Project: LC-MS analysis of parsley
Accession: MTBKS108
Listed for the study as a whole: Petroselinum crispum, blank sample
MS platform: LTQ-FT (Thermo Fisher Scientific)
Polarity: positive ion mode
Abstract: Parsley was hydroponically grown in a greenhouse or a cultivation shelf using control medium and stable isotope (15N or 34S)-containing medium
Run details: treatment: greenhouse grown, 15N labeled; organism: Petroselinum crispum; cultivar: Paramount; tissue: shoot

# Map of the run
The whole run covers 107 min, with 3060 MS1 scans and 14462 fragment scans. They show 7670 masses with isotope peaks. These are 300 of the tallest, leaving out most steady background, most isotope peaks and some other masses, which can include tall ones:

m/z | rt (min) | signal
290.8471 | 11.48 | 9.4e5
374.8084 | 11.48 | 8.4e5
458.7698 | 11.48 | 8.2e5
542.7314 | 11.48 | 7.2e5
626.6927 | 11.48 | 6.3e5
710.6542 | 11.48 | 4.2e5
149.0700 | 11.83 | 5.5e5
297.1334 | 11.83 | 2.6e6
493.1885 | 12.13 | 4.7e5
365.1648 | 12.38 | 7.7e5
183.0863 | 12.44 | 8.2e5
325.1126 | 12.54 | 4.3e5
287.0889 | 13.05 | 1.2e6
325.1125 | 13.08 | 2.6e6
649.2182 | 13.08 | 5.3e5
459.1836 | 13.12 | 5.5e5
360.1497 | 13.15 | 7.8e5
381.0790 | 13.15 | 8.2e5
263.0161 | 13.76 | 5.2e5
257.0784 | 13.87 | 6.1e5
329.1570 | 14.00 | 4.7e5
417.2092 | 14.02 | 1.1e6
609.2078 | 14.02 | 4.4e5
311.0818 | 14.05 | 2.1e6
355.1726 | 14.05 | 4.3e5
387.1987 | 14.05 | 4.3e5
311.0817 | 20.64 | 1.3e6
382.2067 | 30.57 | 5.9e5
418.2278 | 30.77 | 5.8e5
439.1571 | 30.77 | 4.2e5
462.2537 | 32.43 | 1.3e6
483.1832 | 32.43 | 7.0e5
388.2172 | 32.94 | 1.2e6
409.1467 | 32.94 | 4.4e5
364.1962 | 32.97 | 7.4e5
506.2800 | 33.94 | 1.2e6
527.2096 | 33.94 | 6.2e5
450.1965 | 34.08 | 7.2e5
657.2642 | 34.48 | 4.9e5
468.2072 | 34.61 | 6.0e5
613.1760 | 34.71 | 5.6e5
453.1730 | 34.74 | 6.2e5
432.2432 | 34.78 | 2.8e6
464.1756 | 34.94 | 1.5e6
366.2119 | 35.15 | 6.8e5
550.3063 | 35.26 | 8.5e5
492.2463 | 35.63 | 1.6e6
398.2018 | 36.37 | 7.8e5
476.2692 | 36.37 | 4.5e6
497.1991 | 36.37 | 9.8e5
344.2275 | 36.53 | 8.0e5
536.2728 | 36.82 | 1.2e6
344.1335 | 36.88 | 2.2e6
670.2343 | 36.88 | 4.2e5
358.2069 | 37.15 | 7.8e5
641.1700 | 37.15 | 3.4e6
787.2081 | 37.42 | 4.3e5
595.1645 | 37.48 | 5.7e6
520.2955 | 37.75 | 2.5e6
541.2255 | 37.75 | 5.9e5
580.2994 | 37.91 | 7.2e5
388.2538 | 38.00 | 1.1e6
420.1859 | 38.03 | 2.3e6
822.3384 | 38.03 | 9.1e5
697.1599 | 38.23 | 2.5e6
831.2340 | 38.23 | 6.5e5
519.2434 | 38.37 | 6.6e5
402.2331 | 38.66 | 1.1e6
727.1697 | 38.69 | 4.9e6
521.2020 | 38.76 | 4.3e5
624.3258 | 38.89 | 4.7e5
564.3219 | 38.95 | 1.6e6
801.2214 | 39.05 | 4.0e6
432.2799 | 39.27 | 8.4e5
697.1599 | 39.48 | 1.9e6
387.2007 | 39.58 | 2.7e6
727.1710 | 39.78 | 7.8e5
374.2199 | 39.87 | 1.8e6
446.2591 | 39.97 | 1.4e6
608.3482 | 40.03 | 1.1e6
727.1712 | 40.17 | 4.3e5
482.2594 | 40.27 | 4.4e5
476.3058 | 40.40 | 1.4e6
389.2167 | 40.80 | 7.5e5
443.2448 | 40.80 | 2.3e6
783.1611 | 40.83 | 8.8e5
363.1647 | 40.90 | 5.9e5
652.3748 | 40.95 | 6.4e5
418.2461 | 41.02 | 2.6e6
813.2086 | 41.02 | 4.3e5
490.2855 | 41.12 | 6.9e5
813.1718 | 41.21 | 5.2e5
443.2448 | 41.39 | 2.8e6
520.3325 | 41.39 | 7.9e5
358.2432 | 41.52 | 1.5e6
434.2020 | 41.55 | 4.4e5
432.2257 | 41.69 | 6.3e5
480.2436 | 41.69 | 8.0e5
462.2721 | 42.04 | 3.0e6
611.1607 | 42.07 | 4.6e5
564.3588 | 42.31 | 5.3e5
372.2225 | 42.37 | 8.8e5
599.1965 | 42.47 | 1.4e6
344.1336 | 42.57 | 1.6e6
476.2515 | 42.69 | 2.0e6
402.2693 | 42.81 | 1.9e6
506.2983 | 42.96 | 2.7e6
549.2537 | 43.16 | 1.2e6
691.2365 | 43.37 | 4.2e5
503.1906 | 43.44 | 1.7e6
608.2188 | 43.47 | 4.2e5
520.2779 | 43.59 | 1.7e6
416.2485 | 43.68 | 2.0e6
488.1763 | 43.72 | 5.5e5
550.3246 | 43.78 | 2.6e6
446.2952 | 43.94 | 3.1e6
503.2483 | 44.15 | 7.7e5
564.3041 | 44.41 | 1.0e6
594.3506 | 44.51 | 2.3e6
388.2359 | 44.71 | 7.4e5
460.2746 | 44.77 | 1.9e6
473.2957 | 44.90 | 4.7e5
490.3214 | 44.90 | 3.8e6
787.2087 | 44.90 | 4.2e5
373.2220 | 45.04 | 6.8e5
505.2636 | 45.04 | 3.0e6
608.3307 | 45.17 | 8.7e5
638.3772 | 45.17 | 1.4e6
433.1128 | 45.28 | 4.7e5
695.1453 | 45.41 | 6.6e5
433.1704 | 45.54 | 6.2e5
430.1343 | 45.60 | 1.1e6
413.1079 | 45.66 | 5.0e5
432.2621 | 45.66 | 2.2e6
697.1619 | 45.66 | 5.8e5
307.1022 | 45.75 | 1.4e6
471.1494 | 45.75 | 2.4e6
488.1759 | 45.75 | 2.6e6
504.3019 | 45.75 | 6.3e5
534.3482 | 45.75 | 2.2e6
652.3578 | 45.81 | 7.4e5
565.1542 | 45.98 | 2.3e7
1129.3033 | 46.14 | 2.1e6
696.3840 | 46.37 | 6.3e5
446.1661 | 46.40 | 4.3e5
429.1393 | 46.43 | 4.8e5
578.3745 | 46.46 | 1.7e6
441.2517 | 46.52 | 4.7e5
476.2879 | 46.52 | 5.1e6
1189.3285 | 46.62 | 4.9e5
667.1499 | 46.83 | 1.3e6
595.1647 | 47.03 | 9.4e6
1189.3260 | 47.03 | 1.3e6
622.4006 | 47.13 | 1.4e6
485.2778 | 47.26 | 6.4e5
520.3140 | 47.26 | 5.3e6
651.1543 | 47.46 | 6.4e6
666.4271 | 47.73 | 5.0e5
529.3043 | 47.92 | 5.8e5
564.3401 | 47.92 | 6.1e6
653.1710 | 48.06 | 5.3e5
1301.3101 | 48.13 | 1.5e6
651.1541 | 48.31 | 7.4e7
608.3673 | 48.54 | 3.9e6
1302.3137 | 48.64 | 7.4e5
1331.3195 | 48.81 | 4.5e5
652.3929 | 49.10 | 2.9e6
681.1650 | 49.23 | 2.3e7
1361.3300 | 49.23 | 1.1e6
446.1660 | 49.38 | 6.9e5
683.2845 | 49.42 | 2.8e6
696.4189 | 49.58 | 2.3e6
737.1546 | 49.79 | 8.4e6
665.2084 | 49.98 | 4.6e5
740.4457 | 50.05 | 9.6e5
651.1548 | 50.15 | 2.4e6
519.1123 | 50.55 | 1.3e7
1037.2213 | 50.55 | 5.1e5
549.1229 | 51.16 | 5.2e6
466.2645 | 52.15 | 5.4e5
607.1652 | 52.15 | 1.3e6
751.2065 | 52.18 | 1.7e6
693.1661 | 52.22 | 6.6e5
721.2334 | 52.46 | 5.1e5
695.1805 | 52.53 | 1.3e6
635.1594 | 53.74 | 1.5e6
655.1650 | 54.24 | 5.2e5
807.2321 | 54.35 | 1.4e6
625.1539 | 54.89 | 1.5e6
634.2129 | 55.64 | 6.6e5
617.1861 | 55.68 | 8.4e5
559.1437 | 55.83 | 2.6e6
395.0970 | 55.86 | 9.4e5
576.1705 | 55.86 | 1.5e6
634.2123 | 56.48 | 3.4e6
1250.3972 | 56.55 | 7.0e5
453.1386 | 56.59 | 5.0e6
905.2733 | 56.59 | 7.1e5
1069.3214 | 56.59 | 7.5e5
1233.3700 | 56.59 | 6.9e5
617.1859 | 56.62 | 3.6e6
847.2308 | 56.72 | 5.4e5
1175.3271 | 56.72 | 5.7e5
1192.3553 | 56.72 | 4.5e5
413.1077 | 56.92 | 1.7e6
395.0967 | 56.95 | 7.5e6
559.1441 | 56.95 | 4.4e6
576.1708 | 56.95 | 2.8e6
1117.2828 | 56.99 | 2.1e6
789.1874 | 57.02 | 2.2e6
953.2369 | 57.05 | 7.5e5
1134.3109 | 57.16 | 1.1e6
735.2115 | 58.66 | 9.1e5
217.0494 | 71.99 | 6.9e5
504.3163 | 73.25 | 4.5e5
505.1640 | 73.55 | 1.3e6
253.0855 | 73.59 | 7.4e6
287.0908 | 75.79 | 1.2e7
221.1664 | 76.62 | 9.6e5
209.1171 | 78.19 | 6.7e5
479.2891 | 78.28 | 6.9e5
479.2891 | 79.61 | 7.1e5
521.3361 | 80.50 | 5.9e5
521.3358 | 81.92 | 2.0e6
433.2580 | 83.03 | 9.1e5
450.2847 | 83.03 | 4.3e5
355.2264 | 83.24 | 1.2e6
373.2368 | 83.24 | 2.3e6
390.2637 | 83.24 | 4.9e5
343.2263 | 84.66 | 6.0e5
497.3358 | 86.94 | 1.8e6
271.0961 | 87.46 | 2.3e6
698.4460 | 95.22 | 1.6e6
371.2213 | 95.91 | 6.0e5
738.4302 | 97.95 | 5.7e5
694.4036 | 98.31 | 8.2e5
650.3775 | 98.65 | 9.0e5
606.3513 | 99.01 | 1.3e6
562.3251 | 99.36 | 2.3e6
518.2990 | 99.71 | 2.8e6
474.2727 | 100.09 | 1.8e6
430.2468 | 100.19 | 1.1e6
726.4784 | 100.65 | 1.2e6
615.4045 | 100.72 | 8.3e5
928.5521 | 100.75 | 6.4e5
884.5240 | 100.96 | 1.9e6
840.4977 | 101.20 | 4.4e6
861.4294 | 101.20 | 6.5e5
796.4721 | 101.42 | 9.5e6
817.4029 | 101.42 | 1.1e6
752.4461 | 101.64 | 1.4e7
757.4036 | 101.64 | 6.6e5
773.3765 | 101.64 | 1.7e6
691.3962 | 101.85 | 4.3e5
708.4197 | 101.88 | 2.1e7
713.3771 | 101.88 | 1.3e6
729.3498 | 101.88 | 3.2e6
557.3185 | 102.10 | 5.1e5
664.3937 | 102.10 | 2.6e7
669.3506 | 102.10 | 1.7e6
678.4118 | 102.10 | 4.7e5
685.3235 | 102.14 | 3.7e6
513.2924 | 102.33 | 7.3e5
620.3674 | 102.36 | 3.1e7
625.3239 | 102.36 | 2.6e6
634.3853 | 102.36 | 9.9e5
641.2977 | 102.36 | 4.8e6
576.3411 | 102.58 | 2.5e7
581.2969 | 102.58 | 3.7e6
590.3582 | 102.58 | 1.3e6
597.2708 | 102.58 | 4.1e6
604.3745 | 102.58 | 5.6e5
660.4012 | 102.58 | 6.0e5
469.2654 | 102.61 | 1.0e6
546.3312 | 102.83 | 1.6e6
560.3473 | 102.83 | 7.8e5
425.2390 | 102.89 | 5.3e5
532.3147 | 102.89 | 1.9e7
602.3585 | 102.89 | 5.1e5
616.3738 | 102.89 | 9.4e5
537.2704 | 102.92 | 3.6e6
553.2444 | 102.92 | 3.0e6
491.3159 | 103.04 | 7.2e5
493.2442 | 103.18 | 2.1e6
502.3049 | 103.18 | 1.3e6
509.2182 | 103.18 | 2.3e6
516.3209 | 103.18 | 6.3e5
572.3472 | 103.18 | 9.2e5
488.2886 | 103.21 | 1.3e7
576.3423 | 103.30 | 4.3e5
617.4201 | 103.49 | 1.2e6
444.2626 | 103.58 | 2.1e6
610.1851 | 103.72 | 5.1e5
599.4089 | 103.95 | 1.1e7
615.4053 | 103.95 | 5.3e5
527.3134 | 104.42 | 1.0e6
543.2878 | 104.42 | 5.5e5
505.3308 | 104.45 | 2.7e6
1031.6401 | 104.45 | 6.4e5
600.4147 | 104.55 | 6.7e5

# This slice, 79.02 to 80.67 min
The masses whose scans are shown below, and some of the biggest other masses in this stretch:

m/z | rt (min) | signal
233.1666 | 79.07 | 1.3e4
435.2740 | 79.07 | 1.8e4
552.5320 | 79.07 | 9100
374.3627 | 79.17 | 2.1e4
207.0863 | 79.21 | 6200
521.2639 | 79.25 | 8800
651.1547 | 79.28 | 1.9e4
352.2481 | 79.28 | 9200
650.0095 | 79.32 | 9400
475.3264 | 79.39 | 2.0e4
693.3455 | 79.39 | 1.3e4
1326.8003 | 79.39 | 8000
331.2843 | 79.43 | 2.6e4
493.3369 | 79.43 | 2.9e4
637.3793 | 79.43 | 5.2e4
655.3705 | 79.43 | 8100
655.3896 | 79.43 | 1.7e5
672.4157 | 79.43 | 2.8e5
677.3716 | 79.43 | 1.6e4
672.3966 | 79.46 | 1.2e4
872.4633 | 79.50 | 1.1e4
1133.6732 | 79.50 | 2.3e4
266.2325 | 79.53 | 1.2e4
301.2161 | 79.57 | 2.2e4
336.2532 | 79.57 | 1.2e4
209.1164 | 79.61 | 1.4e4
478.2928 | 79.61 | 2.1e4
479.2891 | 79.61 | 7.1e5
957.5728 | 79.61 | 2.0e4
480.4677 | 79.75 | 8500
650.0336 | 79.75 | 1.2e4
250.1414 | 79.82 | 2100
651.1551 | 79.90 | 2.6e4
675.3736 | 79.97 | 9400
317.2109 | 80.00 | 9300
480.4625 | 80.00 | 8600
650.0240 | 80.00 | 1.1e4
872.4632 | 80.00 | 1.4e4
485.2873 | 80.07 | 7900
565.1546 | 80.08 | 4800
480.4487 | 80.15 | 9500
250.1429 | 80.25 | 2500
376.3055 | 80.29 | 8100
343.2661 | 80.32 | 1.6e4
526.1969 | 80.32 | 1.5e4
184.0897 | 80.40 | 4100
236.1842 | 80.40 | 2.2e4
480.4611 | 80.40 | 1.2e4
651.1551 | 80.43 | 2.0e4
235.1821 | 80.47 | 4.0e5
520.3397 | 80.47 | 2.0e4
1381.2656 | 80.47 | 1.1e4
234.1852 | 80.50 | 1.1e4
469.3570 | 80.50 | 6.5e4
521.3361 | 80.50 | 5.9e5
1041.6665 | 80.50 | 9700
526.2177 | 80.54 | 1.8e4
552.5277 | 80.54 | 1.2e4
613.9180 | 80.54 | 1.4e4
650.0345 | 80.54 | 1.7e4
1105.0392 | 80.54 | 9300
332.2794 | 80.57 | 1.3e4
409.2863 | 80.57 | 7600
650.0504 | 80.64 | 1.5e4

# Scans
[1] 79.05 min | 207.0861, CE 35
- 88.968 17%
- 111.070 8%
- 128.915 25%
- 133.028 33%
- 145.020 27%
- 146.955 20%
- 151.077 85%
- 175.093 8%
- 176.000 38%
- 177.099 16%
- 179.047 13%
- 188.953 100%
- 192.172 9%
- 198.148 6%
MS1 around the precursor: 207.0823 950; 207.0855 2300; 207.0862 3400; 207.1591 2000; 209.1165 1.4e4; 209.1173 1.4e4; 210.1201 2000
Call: No confident match or formula. The spectrum may be mixed.

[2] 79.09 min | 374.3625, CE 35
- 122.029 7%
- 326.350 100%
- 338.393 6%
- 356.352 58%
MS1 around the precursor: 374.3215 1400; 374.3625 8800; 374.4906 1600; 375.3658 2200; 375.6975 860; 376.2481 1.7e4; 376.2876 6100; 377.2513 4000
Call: Best ion formula, uncertain: C22H48NO3+. This scan alone may not settle the call. Much of the strong signal is not assigned to this ion.

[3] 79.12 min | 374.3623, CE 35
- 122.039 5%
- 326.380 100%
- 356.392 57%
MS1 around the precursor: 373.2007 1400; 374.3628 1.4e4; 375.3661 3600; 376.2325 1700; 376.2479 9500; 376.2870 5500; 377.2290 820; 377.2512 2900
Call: Best ion formula, uncertain: C22H48NO3+. This scan alone may not settle the call.

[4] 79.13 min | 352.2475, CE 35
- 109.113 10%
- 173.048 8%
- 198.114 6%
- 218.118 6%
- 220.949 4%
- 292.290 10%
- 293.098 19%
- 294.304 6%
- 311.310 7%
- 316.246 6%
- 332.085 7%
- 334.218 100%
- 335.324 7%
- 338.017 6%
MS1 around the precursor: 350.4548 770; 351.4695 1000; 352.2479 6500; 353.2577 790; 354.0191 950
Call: Composition C20H34NO4+; not identified further. This scan alone may not settle the call. Much of the strong signal is not assigned to this ion.

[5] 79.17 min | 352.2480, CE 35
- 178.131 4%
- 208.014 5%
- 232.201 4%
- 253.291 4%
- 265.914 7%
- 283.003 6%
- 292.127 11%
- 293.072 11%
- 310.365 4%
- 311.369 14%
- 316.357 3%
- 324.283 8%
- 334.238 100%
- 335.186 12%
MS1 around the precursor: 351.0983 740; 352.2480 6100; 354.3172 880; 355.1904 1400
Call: Composition C20H34NO4+; not identified further.
Peaks: 334.238 = C20H32NO3+ loss of H2O

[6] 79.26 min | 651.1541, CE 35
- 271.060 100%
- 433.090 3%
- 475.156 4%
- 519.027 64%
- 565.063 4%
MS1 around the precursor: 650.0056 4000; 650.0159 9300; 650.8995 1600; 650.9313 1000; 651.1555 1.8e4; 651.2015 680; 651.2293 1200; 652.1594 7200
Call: Formula candidates: C23H32N4O16P+, score 0.13.

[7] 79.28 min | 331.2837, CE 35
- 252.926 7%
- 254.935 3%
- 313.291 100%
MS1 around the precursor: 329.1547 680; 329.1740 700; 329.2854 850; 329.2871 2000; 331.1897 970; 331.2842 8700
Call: Best ion formula, uncertain: C19H39O4+. This scan alone may not settle the call. Much of the strong signal is not assigned to this ion.

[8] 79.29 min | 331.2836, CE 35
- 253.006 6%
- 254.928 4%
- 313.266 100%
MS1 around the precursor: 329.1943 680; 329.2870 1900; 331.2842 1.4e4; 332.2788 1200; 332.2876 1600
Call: Best ion formula, uncertain: C19H39O4+. This scan alone may not settle the call. Much of the strong signal is not assigned to this ion.

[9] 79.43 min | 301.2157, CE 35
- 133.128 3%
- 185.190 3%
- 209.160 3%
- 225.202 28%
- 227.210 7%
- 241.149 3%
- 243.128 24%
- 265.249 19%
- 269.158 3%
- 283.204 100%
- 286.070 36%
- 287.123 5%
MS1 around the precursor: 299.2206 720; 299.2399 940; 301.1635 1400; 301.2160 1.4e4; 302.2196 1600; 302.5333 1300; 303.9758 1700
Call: Best ion formula, uncertain: C20H29O2+. Much of the strong signal is not assigned to this ion.

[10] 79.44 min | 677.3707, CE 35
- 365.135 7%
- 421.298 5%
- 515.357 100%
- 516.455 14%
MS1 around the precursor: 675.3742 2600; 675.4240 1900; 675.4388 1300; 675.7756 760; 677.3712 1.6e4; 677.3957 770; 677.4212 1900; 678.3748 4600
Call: Formula candidates: C35H60NaO7P2+, score 0.81. If right, neutral C35H60O7P2, [M+Na]+.

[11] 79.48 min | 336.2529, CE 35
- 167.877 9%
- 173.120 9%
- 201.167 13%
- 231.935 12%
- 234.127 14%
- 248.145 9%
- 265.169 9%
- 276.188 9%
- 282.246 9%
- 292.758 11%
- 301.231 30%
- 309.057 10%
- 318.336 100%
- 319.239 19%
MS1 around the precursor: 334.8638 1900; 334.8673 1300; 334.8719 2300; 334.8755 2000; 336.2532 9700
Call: Best ion formula, uncertain: C20H34NO3+. Much of the strong signal is not assigned to this ion.

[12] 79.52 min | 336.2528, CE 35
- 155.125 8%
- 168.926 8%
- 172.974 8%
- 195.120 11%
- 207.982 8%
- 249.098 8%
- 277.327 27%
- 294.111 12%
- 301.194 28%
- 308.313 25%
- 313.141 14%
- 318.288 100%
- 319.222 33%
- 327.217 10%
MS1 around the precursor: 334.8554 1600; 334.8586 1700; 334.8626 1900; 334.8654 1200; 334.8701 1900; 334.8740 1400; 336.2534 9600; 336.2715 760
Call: Best ion formula, uncertain: C20H34NO3+. Much of the strong signal is not assigned to this ion.

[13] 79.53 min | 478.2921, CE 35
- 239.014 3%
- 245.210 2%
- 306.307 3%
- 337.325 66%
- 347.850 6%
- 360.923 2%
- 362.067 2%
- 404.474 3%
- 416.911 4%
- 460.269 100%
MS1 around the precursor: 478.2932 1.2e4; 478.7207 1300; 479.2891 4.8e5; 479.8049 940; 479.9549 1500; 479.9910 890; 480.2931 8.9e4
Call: Best ion formula, uncertain: C23H45NO7P+. This scan alone may not settle the call. Much of the strong signal is not assigned to this ion.

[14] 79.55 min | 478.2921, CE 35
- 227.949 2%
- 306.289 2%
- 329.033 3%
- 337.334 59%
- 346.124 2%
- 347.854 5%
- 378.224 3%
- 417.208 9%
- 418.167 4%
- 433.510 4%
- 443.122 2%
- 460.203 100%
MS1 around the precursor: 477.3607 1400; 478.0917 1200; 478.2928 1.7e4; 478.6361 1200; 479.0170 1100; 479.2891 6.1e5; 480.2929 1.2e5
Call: Best ion formula, uncertain: C23H45NO7P+. This scan alone may not settle the call. Much of the strong signal is not assigned to this ion.

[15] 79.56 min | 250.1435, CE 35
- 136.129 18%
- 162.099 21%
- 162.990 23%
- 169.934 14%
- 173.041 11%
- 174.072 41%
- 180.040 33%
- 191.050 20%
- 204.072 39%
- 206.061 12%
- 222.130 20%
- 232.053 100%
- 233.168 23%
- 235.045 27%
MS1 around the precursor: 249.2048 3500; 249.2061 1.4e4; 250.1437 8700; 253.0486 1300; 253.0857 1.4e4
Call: Best ion formula, uncertain: C14H20NO3+. Much of the strong signal is not assigned to this ion.

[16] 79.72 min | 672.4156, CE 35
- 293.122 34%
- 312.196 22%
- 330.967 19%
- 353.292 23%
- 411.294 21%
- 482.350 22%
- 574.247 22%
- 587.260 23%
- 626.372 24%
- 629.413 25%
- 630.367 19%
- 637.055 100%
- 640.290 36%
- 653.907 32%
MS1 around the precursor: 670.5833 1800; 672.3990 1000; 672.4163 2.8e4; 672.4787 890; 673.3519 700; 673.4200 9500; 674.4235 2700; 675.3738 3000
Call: Mass differences fit C3H6 to 630.367, C2H6O to 626.372.

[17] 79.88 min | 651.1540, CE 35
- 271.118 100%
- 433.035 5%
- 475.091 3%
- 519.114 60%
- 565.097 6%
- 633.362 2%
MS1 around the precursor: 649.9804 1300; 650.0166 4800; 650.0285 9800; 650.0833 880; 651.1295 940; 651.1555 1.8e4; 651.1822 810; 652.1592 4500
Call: Formula candidates: C23H32N4O16P+, score 0.15.

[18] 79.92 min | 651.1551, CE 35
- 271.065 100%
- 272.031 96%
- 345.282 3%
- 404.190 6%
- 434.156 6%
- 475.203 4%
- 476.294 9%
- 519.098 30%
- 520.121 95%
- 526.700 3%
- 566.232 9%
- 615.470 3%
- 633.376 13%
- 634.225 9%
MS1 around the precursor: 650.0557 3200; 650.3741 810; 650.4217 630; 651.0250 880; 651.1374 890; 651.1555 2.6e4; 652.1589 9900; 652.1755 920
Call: Formula candidates: C29H31O17+, score 0.83. If right, neutral C29H30O17, [M+H]+. Assuming C29H31O17+: assigned ions: 519.098 C20H23O16+, 271.065 C8H15O10+.

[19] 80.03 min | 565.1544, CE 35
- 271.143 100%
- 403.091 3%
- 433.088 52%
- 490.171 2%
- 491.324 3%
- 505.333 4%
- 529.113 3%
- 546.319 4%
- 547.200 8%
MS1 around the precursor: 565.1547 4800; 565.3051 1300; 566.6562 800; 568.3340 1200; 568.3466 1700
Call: Best ion formula, uncertain: C26H29O14+. This scan alone may not settle the call. Much of the strong signal is not assigned to this ion.

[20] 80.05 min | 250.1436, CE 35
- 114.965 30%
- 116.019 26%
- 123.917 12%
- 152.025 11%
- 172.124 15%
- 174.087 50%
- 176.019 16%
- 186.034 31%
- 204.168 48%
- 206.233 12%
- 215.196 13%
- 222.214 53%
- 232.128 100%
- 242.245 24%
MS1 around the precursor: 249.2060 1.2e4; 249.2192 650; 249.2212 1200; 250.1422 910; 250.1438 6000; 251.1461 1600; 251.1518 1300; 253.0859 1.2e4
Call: Best ion formula, uncertain: C14H20NO3+. Much of the strong signal is not assigned to this ion.

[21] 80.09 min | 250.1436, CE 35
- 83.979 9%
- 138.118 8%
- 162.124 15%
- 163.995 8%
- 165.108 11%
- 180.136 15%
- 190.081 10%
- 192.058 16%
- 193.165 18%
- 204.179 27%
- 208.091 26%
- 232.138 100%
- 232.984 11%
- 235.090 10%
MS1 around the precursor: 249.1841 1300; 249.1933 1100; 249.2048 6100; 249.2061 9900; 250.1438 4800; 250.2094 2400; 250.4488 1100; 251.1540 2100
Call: Best ion formula, uncertain: C14H20NO3+. Much of the strong signal is not assigned to this ion.

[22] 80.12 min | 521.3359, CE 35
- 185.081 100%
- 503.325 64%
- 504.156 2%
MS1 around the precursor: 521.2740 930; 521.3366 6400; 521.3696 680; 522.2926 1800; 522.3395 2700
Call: Mass differences fit H2O to 503.325. Formula candidates: C32H45N2O4+, score 0.51. If right, neutral C32H44N2O4, [M+H]+. Assuming C32H45N2O4+: assigned product ions: 503.325 C32H43N2O3+, 185.081 C9H13O4+.

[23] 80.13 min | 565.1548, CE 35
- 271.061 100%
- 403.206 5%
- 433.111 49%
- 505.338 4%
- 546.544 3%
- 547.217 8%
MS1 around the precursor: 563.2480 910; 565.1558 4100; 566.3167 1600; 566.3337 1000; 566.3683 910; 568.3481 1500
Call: Tentatively Apiin, O=c1cc(-c2ccc(O)cc2)oc2cc(OC3OC(CO)C(O)C(O)C3OC3OCC(O)(CO)C3O)cc(O)c12 or a related isomer (C26H28O14, [M+H]+).
Peaks: 271.061 = C15H11O5+ | 433.111 = C21H21O10+
Possible structures for C26H28O14 [M+H]+ (probability): Apiin, O=c1cc(-c2ccc(O)cc2)oc2cc(OC3OC(CO)C(O)C(O)C3OC3OCC(O)(CO)C3O)cc(O)c12: 0.30 | not listed: 0.70

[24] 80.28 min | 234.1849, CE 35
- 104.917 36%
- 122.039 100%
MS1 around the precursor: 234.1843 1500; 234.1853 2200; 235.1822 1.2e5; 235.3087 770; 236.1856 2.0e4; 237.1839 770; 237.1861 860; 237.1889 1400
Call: Best ion formula, uncertain: C15H24NO+. Much of the strong signal is not assigned to this ion.

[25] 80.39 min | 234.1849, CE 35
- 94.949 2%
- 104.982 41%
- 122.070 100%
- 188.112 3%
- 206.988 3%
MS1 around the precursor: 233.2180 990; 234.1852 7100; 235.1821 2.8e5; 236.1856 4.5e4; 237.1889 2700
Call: Best ion formula, uncertain: C15H24NO+. Much of the strong signal is not assigned to this ion.

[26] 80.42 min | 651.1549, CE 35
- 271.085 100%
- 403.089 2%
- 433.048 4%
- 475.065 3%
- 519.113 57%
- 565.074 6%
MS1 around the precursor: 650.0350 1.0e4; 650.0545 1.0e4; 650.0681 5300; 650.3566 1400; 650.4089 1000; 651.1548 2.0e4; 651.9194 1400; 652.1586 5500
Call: Composition C29H31O17+; not identified further. This scan alone may not settle the call. Much of the strong signal is not assigned to this ion.

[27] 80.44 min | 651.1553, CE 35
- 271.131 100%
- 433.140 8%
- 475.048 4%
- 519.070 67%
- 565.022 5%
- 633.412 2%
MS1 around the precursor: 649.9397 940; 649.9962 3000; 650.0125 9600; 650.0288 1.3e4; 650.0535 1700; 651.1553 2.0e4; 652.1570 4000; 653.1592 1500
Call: Composition C29H31O17+; not identified further. This scan alone may not settle the call.

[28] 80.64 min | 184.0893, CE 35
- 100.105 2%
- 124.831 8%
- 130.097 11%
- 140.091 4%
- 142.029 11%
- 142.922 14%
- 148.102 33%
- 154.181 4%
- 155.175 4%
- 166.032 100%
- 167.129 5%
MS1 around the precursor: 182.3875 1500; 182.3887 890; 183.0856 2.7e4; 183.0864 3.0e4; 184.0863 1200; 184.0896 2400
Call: No confident match or formula.

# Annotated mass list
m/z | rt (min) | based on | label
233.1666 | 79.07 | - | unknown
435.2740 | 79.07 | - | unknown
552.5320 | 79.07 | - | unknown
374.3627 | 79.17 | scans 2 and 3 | tentatively C22H48NO3+ (the spectrum may be mixed)
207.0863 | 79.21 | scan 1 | unknown
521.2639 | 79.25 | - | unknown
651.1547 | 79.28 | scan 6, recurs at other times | unknown (perhaps background, or a peak's tail)
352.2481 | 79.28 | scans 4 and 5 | probably C20H34NO4+ (the spectrum may be mixed)
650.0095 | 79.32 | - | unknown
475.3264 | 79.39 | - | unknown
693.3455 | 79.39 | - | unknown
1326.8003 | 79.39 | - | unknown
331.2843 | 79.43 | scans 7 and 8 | tentatively C19H39O4+ (the spectrum may be mixed)
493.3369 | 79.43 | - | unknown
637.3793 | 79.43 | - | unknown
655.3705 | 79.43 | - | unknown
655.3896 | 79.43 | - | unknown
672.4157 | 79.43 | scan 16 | unknown
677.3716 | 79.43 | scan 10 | unknown
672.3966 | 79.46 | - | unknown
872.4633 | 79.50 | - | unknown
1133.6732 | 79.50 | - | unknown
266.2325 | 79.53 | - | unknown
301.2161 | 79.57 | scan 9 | tentatively C20H29O2+ (the spectrum may be mixed)
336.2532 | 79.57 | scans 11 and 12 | tentatively C20H34NO3+ (the spectrum may be mixed)
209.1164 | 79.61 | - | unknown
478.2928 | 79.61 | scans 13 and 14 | tentatively C23H45NO7P+ (the spectrum may be mixed)
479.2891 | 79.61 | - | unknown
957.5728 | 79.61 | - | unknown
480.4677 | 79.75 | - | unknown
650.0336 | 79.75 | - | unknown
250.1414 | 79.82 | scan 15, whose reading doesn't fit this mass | unknown
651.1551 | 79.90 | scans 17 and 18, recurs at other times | unknown (perhaps background, or a peak's tail)
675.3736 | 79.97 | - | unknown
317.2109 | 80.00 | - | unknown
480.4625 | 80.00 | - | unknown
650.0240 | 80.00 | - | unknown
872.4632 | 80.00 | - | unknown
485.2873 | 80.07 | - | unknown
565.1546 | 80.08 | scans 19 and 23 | tentatively Apiin or an isomer, C26H28O14 [M+H]+
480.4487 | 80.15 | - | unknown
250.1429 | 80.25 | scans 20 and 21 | tentatively C14H20NO3+ (the spectrum may be mixed)
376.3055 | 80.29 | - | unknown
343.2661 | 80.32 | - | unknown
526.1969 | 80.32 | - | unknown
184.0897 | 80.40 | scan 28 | unknown
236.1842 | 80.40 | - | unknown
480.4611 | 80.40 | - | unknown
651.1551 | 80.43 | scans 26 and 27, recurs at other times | probably C29H31O17+ (the spectrum may be mixed) (perhaps background, or a peak's tail)
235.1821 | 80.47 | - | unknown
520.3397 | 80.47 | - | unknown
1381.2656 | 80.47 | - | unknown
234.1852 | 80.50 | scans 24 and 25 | tentatively C15H24NO+ (the spectrum may be mixed)
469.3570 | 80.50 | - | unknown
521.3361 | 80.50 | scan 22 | unknown
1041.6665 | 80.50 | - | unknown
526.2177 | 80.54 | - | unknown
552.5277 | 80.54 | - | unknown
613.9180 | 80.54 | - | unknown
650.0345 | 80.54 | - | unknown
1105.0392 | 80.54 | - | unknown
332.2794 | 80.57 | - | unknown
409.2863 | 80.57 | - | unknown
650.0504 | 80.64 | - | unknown